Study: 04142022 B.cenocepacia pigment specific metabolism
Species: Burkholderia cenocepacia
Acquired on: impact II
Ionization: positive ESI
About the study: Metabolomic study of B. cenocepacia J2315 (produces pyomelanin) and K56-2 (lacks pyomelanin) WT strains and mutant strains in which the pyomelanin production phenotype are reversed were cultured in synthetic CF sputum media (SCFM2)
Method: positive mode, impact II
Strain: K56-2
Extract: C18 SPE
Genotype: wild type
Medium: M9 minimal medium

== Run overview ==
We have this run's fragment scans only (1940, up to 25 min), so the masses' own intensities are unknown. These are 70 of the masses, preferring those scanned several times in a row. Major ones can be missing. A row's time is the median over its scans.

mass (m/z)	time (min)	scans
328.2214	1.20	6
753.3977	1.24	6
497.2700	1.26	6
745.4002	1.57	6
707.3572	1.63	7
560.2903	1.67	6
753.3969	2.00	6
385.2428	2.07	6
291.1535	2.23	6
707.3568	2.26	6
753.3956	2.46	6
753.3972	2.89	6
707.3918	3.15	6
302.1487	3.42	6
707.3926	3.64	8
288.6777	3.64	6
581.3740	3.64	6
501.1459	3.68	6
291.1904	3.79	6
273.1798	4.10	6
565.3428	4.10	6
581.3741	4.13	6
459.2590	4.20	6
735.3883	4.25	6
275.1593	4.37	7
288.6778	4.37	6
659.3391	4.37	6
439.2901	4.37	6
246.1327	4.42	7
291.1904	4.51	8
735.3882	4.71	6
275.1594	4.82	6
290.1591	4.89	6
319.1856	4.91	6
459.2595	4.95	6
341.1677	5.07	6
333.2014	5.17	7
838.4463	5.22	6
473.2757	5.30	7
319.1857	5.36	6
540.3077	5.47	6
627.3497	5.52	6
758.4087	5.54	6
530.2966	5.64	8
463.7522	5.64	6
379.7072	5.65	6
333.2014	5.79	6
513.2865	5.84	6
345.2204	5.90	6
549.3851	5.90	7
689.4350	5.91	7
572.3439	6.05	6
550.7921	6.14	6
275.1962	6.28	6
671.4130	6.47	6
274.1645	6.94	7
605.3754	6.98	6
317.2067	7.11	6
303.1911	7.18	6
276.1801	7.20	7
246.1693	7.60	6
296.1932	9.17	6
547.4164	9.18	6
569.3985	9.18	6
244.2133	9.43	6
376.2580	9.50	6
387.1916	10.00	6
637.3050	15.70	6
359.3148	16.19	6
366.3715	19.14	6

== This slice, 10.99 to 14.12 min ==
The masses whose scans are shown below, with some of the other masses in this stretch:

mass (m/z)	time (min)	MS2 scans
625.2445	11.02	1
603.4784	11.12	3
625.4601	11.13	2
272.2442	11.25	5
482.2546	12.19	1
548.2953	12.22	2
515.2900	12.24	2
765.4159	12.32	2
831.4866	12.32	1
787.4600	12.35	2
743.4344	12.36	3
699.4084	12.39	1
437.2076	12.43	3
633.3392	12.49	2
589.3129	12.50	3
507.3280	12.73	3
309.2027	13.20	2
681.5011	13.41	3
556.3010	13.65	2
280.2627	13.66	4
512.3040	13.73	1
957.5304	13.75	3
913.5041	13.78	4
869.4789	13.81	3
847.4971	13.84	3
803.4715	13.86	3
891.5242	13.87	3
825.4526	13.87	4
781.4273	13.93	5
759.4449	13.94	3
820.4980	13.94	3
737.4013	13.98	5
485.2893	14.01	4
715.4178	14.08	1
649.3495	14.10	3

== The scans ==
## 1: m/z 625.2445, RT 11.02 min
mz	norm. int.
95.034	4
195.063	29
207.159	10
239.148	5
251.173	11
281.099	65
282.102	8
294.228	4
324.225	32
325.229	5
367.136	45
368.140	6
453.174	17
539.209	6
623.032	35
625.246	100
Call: Tentatively CC1CC(=O)OC(C)CC(=O)OC(C)CC(=O)OC(C)CC(=O)OC(C)CC(=O)OC(C)CC(=O)OC(C)CC(=O)O1 (C28H42O14, [M+Na]+). Confidence 0.64.
Possible structures for C28H42O14 [M+Na]+ (probability):
- CC1CC(=O)OC(C)CC(=O)OC(C)CC(=O)OC(C)CC(=O)OC(C)CC(=O)OC(C)CC(=O)OC(C)CC(=O)O1: 64%
- CCC1OC(=O)C(CC)OC(=O)C(CC)OC(=O)C(CC)OC(=O)C(CC)OC(=O)C(CC)OC(=O)C(CC)OC1=O: 10%
- something else: 26%
Peak assignments:
- m/z 625.246 C28H42NaO14+ precursor
- m/z 367.136 C16H24NaO8+
- m/z 281.099 C12H18NaO6+
- m/z 239.148 C10H23O6+
- m/z 207.159 C10H23O4+
- m/z 195.063 C8H12NaO4+
- m/z 95.034 C2H7O4+

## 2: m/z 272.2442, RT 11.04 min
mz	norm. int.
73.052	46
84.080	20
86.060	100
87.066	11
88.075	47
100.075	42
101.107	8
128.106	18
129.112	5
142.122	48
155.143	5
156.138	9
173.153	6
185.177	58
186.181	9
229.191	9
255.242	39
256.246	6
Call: Candidate ion formulas, none certain: C13H30N5O+ 0.10. Fragments with one fitting formula: 101.107 C5H13N2+.

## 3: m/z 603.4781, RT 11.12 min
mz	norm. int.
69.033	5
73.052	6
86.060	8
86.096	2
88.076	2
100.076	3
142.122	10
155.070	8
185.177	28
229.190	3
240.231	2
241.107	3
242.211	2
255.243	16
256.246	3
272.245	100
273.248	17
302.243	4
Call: Best ion formula, uncertain: C30H63N6O6+. Confidence 0.82.
Possible structures for C15H31N3O3 [2M+H]+ (probability):
- CCCCCCCCCC(=O)NCC(C(C)C)[N+]([O-])=NO (in silico): 21%
- something else: 79%
Peak assignments:
- m/z 272.245 C13H30N5O+
- m/z 255.243 C15H31N2O+
- m/z 185.177 C9H21N4+
- m/z 155.070 C8H11O3+
- m/z 142.122 C8H16NO+
- m/z 86.060 C4H8NO+
- m/z 69.033 C4H5O+

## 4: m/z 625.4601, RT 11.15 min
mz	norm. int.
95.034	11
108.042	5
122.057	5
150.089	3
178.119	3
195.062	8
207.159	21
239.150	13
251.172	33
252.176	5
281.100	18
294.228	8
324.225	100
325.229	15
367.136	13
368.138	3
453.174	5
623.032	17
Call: Best ion formula, uncertain: C30H62N6NaO6+. Confidence 0.80.
Peak assignments:
- m/z 122.057 C5H9NNaO+
- m/z 108.042 C4H7NNaO+
- m/z 95.034 C2H7O4+

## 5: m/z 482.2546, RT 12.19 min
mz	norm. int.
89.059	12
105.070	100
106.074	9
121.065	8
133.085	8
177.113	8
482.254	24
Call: Fragments with one fitting formula: 105.070 C8H9+, 89.059 C4H9O2+.

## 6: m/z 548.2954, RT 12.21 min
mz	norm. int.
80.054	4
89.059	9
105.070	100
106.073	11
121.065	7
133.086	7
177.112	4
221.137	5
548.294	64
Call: Fragments with one fitting formula: 133.086 C6H13O3+, 121.065 C8H9O+, 105.070 C8H9+, 89.059 C4H9O2+.

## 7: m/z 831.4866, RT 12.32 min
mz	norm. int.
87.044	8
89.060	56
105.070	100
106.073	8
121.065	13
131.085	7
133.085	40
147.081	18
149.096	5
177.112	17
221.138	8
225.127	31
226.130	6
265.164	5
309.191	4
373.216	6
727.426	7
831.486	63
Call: Best ion formula, uncertain: C46H71O13+. Another ion of the same compound would help confirm this. Confidence 0.53.
Peak assignments:
- m/z 831.486 C46H71O13+ precursor
- m/z 727.426 C38H63O13+
- m/z 373.216 C26H29O2+
- m/z 309.191 C14H29O7+
- m/z 265.164 C12H25O6+
- m/z 225.127 C16H17O+
- m/z 149.096 C10H13O+
- m/z 147.081 C10H11O+
- m/z 131.085 C10H11+
- m/z 121.065 C8H9O+
- m/z 105.070 C8H9+
- m/z 87.044 C4H7O2+

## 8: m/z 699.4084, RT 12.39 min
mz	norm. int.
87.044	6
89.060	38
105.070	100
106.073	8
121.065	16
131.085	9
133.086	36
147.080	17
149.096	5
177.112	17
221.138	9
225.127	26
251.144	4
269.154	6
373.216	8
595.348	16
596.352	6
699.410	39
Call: Candidate ion formulas, none certain: C40H59O10+ 0.27. Fragments with one fitting formula: 131.085 C10H11+, 105.070 C8H9+, 89.060 C4H9O2+, 87.044 C4H7O2+. Possible markers: 89.060 (polyethylene glycol unit).

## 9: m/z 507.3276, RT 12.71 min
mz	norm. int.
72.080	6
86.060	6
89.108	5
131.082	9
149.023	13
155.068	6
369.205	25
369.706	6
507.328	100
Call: Fragments with one fitting formula: 89.108 C4H13N2+, 86.060 C4H8NO+, 72.080 C4H10N+.

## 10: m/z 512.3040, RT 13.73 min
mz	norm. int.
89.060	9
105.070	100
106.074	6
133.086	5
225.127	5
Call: Fragments with one fitting formula: 133.086 C6H13O3+, 105.070 C8H9+, 89.060 C4H9O2+.

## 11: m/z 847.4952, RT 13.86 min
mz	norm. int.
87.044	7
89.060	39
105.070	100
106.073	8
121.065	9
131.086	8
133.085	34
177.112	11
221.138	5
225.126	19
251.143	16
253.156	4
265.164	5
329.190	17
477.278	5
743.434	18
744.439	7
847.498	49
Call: Fragments with one fitting formula: 131.086 C10H11+, 105.070 C8H9+, 89.060 C4H9O2+, 87.044 C4H7O2+. Possible markers: 89.060 (polyethylene glycol unit).

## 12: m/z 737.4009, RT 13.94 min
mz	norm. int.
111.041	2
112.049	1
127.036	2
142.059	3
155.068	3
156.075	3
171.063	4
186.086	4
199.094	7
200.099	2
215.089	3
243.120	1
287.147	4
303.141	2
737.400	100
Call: Candidate ion formulas, none certain: C44H58NaO8+ 0.14.

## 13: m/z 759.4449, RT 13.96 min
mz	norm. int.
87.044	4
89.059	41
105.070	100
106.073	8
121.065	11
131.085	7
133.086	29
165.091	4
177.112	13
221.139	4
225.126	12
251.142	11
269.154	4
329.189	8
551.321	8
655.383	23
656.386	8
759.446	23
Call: Fragments with one fitting formula: 131.085 C10H11+, 121.065 C8H9O+, 105.070 C8H9+, 89.059 C4H9O2+. Possible markers: 89.059 (polyethylene glycol unit).

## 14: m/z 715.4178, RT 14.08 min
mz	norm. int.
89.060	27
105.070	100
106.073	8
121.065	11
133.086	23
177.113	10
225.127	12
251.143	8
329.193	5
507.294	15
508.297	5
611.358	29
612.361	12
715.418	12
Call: Fragments with one fitting formula: 105.070 C8H9+, 89.060 C4H9O2+. Possible markers: 89.060 (polyethylene glycol unit).

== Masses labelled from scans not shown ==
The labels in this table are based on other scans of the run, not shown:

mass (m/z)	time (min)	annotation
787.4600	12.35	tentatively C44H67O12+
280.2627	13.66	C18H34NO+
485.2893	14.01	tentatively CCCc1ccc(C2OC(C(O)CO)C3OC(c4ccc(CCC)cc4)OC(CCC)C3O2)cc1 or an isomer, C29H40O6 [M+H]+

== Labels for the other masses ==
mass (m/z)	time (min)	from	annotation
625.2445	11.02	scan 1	tentatively CC1CC(=O)OC(C)CC(=O)OC(C)CC(=O)OC(C)CC(=O)OC(C)CC(=O)OC(C)CC(=O)OC(C)CC(=O)O1, C28H42O14 [M+Na]+, usually a lab contaminant
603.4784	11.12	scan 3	tentatively C30H63N6O6+
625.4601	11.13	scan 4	tentatively C30H62N6NaO6+
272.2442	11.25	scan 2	unassigned
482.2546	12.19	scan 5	unassigned
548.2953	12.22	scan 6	unassigned
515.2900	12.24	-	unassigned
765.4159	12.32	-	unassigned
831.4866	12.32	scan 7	tentatively C46H71O13+
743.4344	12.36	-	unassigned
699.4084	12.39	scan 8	unassigned
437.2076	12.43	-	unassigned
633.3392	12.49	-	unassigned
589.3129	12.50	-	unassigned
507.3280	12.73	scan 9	unassigned
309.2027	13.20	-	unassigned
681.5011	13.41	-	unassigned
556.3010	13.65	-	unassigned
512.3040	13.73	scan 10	unassigned
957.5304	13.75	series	probably an ethoxylated polymer, one of a series with steps of C2H4O
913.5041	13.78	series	probably an ethoxylated polymer, one of a series with steps of C2H4O
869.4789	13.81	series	probably an ethoxylated polymer, one of a series with steps of C2H4O
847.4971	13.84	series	probably an ethoxylated polymer, one of a series with steps of C2H4O
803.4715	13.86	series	probably an ethoxylated polymer, one of a series with steps of C2H4O
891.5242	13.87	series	probably an ethoxylated polymer, one of a series with steps of C2H4O
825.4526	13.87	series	probably an ethoxylated polymer, one of a series with steps of C2H4O
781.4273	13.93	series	probably an ethoxylated polymer, one of a series with steps of C2H4O
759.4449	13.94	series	probably an ethoxylated polymer, one of a series with steps of C2H4O
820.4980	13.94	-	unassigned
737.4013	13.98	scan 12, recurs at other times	unassigned (perhaps background, or a peak's tail)
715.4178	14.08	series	probably an ethoxylated polymer, one of a series with steps of C2H4O
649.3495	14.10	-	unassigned